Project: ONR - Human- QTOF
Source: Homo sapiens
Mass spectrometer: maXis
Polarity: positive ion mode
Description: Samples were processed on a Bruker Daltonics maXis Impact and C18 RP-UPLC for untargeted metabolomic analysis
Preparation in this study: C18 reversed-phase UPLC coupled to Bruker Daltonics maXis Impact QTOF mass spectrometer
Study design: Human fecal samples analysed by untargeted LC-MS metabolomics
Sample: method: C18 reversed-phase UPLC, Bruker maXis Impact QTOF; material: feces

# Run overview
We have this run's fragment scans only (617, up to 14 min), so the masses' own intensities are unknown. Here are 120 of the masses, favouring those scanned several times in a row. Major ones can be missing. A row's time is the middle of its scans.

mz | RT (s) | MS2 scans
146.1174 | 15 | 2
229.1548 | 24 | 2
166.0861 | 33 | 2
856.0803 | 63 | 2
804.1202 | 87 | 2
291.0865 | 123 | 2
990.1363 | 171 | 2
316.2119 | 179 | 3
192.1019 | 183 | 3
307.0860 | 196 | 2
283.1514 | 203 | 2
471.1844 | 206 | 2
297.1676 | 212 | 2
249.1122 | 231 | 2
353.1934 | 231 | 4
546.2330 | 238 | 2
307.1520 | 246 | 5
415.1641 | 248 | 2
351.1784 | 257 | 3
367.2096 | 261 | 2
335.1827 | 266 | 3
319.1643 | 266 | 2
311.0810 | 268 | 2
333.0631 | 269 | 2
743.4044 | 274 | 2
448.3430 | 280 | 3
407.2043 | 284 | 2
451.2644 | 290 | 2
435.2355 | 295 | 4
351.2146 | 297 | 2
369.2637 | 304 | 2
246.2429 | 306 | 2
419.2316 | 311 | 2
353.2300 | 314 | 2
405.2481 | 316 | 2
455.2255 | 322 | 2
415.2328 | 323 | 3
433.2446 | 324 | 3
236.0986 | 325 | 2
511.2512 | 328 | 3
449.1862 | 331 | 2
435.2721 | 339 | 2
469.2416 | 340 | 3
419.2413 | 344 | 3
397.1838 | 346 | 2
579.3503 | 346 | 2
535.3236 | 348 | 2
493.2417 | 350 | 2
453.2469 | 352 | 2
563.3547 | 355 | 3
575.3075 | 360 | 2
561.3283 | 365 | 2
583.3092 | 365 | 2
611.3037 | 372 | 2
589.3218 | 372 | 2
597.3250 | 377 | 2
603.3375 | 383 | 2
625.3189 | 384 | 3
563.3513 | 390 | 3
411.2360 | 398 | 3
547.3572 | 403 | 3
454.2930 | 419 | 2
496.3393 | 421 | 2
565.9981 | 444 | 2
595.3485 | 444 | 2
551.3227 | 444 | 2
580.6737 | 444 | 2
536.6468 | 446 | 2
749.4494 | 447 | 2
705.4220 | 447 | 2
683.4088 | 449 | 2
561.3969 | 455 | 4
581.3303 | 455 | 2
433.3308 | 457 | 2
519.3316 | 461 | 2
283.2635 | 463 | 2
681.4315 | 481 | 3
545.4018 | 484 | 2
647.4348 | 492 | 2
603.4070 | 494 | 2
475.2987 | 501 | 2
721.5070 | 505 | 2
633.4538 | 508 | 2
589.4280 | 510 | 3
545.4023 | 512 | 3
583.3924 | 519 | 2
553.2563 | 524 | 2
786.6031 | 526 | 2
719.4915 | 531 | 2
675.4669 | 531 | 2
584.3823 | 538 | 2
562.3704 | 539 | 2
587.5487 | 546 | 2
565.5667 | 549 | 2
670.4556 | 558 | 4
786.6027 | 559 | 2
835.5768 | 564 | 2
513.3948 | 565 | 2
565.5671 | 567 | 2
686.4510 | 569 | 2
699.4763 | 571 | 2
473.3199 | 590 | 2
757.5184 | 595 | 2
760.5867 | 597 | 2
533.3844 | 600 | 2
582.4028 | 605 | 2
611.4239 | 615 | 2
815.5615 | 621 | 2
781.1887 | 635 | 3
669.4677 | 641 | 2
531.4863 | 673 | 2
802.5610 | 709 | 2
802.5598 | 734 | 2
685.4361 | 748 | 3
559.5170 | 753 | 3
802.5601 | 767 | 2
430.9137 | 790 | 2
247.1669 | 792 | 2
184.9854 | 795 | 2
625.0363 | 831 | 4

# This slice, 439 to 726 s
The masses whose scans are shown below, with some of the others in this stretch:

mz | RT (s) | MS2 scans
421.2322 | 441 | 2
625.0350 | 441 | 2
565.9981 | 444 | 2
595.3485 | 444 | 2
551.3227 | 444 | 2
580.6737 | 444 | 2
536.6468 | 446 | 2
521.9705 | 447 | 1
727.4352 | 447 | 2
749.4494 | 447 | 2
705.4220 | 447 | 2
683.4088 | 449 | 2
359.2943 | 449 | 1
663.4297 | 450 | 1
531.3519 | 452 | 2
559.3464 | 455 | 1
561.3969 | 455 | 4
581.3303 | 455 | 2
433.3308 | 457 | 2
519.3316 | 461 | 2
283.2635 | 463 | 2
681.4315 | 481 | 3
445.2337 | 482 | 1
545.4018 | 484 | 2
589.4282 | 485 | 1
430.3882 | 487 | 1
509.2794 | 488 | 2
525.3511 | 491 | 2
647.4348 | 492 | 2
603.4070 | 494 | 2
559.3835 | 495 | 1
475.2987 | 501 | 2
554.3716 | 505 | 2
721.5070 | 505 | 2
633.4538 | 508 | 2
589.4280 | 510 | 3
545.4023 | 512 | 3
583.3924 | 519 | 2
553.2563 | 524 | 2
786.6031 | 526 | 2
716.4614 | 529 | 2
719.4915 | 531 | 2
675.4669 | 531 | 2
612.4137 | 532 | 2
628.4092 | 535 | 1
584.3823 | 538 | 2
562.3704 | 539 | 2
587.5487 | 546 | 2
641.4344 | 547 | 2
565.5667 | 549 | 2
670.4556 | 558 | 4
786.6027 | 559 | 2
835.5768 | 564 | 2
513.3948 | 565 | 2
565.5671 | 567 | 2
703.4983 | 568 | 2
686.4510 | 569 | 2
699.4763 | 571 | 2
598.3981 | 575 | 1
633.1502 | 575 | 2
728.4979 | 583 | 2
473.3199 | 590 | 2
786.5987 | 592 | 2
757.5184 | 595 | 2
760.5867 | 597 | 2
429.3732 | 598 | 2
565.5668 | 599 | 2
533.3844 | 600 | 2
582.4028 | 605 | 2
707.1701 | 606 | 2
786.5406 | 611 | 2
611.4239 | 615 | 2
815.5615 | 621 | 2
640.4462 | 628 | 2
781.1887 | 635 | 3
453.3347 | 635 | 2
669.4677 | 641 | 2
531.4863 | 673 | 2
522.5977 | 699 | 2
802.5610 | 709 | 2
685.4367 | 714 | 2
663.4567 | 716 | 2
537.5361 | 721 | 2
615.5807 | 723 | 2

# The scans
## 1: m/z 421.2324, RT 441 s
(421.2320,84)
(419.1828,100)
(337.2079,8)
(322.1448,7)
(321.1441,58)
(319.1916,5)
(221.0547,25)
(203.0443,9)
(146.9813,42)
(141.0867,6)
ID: Composition C18H39NaO7P+; not identified further. Class: Organic phosphoric acids and derivatives. This scan alone may not settle the call.
Peaks:
  146.9813 C2H5NaO4P+
  203.0443 C6H13NaO4P+
  221.0547 C6H15NaO5P+
  321.1441 C12H27NaO6P+ (C6H12O lost)
  421.2320 precursor

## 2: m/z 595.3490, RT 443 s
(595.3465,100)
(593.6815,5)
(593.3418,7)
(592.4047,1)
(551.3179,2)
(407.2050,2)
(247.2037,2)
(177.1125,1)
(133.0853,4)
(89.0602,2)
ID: Small ions: 89.0602 C4H9O2+. Possible markers: 89.0602 (polyethylene glycol unit).

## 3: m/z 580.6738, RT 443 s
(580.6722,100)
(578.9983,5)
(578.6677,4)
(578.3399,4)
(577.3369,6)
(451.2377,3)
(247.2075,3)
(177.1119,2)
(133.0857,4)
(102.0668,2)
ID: Small ions: 133.0857 C6H13O3+. Possible markers: 133.0857 (polyethylene glycol unit).

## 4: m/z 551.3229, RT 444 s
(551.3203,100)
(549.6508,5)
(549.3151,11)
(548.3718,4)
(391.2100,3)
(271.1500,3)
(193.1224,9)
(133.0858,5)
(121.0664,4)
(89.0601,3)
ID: Small ions: 133.0858 C6H13O3+, 89.0601 C4H9O2+. Possible markers: 133.0858 (polyethylene glycol unit), 89.0601 (polyethylene glycol unit).

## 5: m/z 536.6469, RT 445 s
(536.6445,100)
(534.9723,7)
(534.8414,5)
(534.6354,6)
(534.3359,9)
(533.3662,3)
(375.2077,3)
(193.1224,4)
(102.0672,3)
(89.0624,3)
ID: Reads as inorganic or metal-containing ion. This scan alone may not settle the call.

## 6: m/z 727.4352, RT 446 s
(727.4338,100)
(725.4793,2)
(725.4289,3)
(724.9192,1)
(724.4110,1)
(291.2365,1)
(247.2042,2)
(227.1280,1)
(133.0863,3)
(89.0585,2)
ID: Small ions: 133.0863 C6H13O3+. Possible markers: 133.0863 (polyethylene glycol unit).

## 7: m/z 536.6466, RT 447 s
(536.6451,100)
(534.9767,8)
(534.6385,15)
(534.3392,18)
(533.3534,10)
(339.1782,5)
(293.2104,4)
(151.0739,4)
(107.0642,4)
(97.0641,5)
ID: Reads as inorganic or metal-containing ion. This scan alone may not settle the call.

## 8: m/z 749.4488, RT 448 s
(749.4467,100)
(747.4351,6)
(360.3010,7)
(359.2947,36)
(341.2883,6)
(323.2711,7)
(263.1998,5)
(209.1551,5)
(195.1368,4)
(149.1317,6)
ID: Small ions: 149.1317 C11H17+.

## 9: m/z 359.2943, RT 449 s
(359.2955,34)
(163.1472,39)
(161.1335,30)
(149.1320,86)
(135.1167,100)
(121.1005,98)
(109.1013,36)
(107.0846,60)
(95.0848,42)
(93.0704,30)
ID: [M+H-H2O]+ of C24H40O3; best candidate, uncertain: Lithocholic acid, CC(CCC(=O)O)C1CCC2C3CCC4CC(O)CCC4(C)C3CCC12C. Class: Steroids and steroid derivatives.
Peaks:
  93.0704 C7H9+
  95.0848 C7H11+
  107.0846 C8H11+
  109.1013 C8H13+
  121.1005 C9H13+
  135.1167 C10H15+
  149.1320 C11H17+
  163.1472 C12H19+ (C12H20O2 lost)
  359.2955 precursor
Chance of each structure for C24H40O3 [M+H-H2O]+:
  0.59 Lithocholic acid, CC(CCC(=O)O)C1CCC2C3CCC4CC(O)CCC4(C)C3CCC12C
  0.04 CC(CCC(=O)O)C1CCC2C3CCC4CCCC(O)C4(C)C3CCC12C
  0.03 7alpha-Hydroxy-5beta-cholan-24-oic Acid, CC(CCC(=O)O)C1CCC2C3C(O)CC4CCCCC4(C)C3CCC12C
  0.34 something else

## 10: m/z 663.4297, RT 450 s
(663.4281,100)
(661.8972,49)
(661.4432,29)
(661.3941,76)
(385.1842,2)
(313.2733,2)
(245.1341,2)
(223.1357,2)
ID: Composition C32H64NaO12+; not identified further. This ion alone may not settle the call. Some main peaks are unassigned, so the spectrum may be mixed.

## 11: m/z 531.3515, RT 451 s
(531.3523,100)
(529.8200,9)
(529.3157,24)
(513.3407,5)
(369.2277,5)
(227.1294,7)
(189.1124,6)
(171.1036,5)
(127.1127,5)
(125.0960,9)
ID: Ion formula probably C28H51O9+. This scan alone may not settle the call.

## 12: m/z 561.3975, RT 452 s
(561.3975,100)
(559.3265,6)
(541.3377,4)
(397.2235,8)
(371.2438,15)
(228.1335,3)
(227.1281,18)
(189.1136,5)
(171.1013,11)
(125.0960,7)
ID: Small ions: 171.1013 C9H15O3+, 125.0960 C8H13O+.

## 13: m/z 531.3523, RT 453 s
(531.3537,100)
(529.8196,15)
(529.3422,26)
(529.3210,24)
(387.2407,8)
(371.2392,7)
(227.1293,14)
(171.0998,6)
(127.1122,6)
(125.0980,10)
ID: Composition C28H51O9+; not identified further. This scan alone may not settle the call.

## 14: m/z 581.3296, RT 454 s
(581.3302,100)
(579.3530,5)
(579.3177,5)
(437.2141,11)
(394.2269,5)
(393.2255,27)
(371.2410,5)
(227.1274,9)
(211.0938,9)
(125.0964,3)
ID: Ion formula probably C29H50NaO10+.
Peaks:
  125.0964 C8H13O+
  211.0938 C9H16NaO4+
  227.1274 C12H19O4+
  437.2141 C21H34NaO8+ (C8H16O2 lost)
  581.3302 precursor

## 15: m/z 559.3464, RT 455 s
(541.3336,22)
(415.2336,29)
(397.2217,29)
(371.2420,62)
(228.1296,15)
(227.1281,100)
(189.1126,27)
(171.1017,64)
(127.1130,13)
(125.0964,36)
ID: Ion formula probably C29H51O10+.
Peaks:
  125.0964 C8H13O+
  171.1017 C9H15O3+
  189.1126 C9H17O4+
  227.1281 C12H19O4+
  371.2420 C20H35O6+ (C9H16O4 lost)
  397.2217 C21H33O7+ (C8H18O3 lost)
  415.2336 C21H35O8+ (C8H16O2 lost)

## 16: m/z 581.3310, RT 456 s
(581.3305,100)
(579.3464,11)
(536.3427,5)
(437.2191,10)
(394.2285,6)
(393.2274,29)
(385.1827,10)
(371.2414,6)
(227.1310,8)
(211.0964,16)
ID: Ion formula probably C29H50NaO10+.
Peaks:
  211.0964 C11H15O4+
  385.1827 C17H30NaO8+ (C12H20O2 lost)
  393.2274 C22H33O6+
  581.3305 precursor

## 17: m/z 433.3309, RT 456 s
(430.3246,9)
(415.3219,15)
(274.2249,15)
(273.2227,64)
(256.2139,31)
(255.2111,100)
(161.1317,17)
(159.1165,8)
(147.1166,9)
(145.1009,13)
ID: [M+H]+ of C27H44O4; a weak lead is Barbourgenin, CC1C2C(CC3C4CCC5CC(O)CCC5(C)C4CCC32C)OC12CCC(CO)CO2 or something close to it.
Peaks:
  145.1009 C11H13+
  147.1166 C11H15+
  159.1165 C12H15+
  161.1317 C12H17+
  255.2111 C19H27+ (C8H18O4 lost)
  415.3219 C27H43O3+ (H2O lost)

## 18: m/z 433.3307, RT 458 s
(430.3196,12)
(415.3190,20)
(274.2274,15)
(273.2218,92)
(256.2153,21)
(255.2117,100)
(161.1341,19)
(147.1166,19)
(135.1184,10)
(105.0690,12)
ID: Likely formula C27H44O4 ([M+H]+, ion C27H45O4+).

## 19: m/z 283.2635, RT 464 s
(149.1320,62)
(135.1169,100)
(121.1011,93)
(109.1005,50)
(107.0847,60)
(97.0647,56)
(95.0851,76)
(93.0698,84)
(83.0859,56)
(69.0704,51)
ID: Likely formula C18H34O2 ([M+H]+, ion C18H35O2+). Class: Fatty Acyls.
Peaks:
  69.0704 C5H9+
  83.0859 C6H11+
  93.0698 C7H9+
  95.0851 C7H11+ (C11H24O2 lost)
  97.0647 C6H9O+ (C12H26O lost)
  107.0847 C8H11+
  109.1005 C8H13+ (C10H22O2 lost)
  121.1011 C9H13+
  135.1169 C10H15+
  149.1320 C11H17+

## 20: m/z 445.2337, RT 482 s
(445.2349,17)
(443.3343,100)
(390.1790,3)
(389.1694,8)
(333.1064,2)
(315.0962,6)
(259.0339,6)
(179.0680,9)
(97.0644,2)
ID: Ion formula probably C20H39NaO7P+. Some main peaks are unassigned, so the spectrum may be mixed.

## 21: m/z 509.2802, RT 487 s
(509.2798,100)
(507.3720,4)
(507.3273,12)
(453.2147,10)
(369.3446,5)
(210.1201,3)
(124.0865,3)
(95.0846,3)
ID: Ion formula probably C29H43NaO4P+. This ion alone may not settle the call.

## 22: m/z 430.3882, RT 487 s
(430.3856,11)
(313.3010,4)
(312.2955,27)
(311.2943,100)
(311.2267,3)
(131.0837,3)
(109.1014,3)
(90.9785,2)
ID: [M]+ of C25H52NO4; a weak lead is bis(2-hydroxyethyl)-methyl-(2-octadecanoyloxyethyl)azanium, CCCCCCCCCCCCCCCCCC(=O)OCC[N+](C)(CCO)CCO or something close to it.
Peaks:
  311.2943 C20H39O2+ (C5H13NO2 lost)
  430.3856 precursor

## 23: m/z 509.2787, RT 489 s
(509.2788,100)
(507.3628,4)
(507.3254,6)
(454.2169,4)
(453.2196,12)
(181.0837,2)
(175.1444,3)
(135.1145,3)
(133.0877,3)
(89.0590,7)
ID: Ion formula probably C29H43NaO4P+. This ion alone may not settle the call.

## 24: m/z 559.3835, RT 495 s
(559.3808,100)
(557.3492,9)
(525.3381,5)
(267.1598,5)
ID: Likely formula C28H56O9 ([M+Na]+, ion C28H56NaO9+). This ion alone may not settle the call.
Peaks:
  267.1598 C15H23O4+
  559.3808 precursor

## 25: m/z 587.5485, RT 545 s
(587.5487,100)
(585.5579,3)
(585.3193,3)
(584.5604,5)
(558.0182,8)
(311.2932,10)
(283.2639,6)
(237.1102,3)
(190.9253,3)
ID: Composition C36H72N2NaO2+; not identified further. This ion alone may not settle the call.

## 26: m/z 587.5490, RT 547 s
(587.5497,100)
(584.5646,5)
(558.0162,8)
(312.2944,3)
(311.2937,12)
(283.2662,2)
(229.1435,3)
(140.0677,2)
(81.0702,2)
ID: [M+Na]+ of C36H72N2O2; a weak lead is N-[2-(hexadecanoylamino)ethyl]octadecanamide, CCCCCCCCCCCCCCCCCC(=O)NCCNC(=O)CCCCCCCCCCCCCCC or something close to it. This ion alone may not settle the call.
Peaks:
  81.0702 C6H9+
  140.0677 C5H11NNaO2+
  311.2937 C20H39O2+
  587.5497 precursor

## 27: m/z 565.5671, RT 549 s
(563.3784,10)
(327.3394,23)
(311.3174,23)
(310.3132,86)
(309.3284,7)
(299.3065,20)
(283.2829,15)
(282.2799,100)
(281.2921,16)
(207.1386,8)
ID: Comes out with scan 26, and together they fit one molecule, C36H72N2O2, as [M+Na]+ there and [M+H]+ here. That would make the ion C36H73N2O2+.

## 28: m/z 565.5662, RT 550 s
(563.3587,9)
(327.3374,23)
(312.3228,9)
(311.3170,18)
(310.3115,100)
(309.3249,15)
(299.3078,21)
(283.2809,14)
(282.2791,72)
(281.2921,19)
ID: Elutes with scan 26, and together they fit one molecule, C36H72N2O2, as [M+Na]+ there and [M+H]+ here. So this ion is probably C36H73N2O2+.

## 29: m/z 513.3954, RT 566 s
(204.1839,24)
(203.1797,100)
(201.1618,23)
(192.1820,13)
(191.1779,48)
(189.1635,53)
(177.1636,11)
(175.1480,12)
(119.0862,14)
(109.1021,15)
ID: Not annotated.

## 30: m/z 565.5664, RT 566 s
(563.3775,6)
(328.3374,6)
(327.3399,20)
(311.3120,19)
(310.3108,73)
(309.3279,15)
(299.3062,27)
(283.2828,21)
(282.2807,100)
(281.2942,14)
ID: Composition C36H73N2O2+; not identified further. This scan alone may not settle the call.

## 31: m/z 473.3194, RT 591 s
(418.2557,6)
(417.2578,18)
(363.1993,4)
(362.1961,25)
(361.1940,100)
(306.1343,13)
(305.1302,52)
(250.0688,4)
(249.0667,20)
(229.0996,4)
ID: Likely formula C29H45O3P ([M+H]+, ion C29H46O3P+).

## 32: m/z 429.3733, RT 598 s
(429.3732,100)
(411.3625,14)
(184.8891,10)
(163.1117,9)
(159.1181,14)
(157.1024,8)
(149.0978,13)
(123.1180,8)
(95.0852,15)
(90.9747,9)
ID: Composition C29H49O2+; not identified further.

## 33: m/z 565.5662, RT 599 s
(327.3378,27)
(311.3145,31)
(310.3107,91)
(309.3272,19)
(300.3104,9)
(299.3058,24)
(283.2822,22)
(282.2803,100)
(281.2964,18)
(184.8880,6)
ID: Ion formula probably C36H73N2O2+. This spectrum alone may not be enough to confirm it.

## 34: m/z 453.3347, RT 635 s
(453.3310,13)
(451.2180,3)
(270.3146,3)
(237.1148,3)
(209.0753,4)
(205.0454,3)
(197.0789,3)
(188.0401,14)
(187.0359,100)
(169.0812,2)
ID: Ion formula probably C28H46NaO3+. This ion alone may not settle the call.
Peaks:
  187.0359 C9H8NaO3+
  453.3310 precursor

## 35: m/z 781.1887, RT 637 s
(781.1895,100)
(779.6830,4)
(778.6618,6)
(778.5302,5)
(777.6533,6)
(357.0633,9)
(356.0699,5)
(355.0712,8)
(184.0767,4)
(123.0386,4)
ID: Reads as siloxane background ion. This scan alone may not settle the call.

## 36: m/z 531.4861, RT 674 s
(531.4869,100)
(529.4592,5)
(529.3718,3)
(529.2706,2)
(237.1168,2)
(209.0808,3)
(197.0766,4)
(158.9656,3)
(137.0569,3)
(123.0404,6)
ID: Composition C32H64N2NaO2+; not identified further. This ion alone may not settle the call.

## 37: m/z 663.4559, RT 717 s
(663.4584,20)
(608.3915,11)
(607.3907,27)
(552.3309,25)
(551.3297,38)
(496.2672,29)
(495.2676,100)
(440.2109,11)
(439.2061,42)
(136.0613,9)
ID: [M+H]+ of C42H63O4P, probably Tris(2,4-di-tert-butylphenyl)phosphate, CC(C)(C)c1ccc(OP(=O)(Oc2ccc(C(C)(C)C)cc2C(C)(C)C)Oc2ccc(C(C)(C)C)cc2C(C)(C)C)c(C(C)(C)C)c1.

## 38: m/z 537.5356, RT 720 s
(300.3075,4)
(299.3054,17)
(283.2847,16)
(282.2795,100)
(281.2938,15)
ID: [M+H]+ of C34H68N2O2; a weak lead is N-[2-(hexadecanoylamino)ethyl]hexadecanamide, CCCCCCCCCCCCCCCC(=O)NCCNC(=O)CCCCCCCCCCCCCCC or something close to it. Class: Fatty Acyls.
Peaks:
  281.2938 C18H37N2+
  282.2795 C18H36NO+
  299.3054 C18H39N2O+

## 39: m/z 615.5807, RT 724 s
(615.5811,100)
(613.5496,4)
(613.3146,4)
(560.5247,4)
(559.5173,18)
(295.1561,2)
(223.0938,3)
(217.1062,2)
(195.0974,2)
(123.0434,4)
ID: Reads as inorganic or metal-containing ion. This scan alone may not settle the call.

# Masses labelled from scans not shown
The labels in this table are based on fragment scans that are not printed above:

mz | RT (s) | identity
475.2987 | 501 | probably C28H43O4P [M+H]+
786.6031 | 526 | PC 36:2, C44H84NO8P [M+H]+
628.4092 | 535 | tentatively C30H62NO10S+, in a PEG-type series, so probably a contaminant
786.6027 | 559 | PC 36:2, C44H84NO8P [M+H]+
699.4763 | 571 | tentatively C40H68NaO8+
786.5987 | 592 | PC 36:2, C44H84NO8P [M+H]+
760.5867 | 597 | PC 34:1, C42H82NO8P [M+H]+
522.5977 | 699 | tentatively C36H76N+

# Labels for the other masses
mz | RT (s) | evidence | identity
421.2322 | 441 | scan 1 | probably C18H39NaO7P+
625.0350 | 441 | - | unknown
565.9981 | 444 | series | likely a PEG-type polymer or detergent, in a series with steps of C2H4O
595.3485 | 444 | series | likely a PEG-type polymer or detergent, in a series with steps of C2H4O
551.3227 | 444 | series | likely a PEG-type polymer or detergent, in a series with steps of C2H4O
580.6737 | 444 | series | likely a PEG-type polymer or detergent, in a series with steps of C2H4O
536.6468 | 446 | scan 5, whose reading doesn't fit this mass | likely a PEG-type polymer or detergent, in a series with steps of C2H4O
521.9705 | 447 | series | likely a PEG-type polymer or detergent, in a series with steps of C2H4O
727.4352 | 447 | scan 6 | unknown
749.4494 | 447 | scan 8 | unknown
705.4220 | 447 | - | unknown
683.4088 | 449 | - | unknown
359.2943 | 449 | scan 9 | tentatively Lithocholic acid, C24H40O3 [M+H-H2O]+
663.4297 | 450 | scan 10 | probably C32H64NaO12+ (the spectrum may be mixed)
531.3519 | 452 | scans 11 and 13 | tentatively C28H51O9+
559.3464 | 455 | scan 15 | tentatively C29H51O10+
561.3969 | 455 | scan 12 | unknown
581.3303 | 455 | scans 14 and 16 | tentatively C29H50NaO10+
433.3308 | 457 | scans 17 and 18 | tentatively Barbourgenin or an isomer, C27H44O4 [M+H]+
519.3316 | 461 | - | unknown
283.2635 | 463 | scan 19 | probably C18H34O2 [M+H]+
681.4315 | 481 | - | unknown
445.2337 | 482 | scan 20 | tentatively C20H39NaO7P+ (the spectrum may be mixed)
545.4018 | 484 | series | likely a PEG-type polymer or detergent, in a series with steps of C2H4O
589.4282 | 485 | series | likely a PEG-type polymer or detergent, in a series with steps of C2H4O
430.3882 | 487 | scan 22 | tentatively bis(2-hydroxyethyl)-methyl-(2-octadecanoyloxyethyl)azanium or an isomer, C25H52NO4 [M]+, usually a lab contaminant
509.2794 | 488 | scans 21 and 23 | tentatively C29H43NaO4P+
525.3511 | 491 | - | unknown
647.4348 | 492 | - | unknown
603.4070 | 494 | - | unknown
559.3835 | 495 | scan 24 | probably C28H56O9 [M+Na]+
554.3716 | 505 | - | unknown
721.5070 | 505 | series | likely a PEG-type polymer or detergent, in a series with steps of C2H4O
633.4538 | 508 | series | likely a PEG-type polymer or detergent, in a series with steps of C2H4O
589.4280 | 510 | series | likely a PEG-type polymer or detergent, in a series with steps of C2H4O
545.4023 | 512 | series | likely a PEG-type polymer or detergent, in a series with steps of C2H4O
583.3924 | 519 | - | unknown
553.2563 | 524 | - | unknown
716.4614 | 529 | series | likely a PEG-type polymer or detergent, in a series with steps of C2H4O
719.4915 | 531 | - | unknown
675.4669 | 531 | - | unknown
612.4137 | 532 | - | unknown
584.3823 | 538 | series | likely a PEG-type polymer or detergent, in a series with steps of C2H4O
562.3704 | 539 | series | likely a PEG-type polymer or detergent, in a series with steps of C2H4O
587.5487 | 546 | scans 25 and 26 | tentatively N-[2-(hexadecanoylamino)ethyl]octadecanamide or an isomer, C36H72N2O2 [M+Na]+, usually a lab contaminant
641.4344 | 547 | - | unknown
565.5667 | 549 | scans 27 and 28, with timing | probably [M+H]+ of the molecule that gives 587.5487 (tentatively N-[2-(hexadecanoylamino)ethyl]octadecanamide or an isomer), usually a lab contaminant
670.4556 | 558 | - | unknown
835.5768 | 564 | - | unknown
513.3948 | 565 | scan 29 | unknown
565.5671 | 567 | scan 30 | probably C36H73N2O2+
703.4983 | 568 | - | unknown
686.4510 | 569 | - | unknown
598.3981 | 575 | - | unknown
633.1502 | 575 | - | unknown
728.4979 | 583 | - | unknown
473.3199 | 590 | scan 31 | probably C29H45O3P [M+H]+
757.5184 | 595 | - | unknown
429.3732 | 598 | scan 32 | probably C29H49O2+
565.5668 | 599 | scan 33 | tentatively C36H73N2O2+
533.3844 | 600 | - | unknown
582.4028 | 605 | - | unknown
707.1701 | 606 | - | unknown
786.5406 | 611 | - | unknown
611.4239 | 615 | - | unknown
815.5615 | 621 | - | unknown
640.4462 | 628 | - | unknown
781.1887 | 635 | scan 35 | probably a siloxane background ion
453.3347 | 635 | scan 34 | tentatively C28H46NaO3+
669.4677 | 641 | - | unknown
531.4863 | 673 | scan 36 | probably C32H64N2NaO2+
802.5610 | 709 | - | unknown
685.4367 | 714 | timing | probably [M+Na]+ of the molecule that gives 663.4567 (likely Tris(2,4-di-tert-butylphenyl)phosphate), usually a lab contaminant
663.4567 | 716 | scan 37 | likely Tris(2,4-di-tert-butylphenyl)phosphate, C42H63O4P [M+H]+, usually a lab contaminant
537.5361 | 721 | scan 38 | tentatively N-[2-(hexadecanoylamino)ethyl]hexadecanamide or an isomer, C34H68N2O2 [M+H]+, usually a lab contaminant
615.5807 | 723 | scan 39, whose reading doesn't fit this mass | unknown

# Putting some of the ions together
- At 546 s, 2 masses probably come from one molecule, tentatively N-[2-(hexadecanoylamino)ethyl]octadecanamide or an isomer (C36H72N2O2), usually a lab contaminant: 587.5487 [M+Na]+ and 565.5667 [M+H]+.
- At 716 s, 2 masses probably come from one molecule, likely Tris(2,4-di-tert-butylphenyl)phosphate (C42H63O4P), usually a lab contaminant: 663.4567 [M+H]+ and 685.4367 [M+Na]+.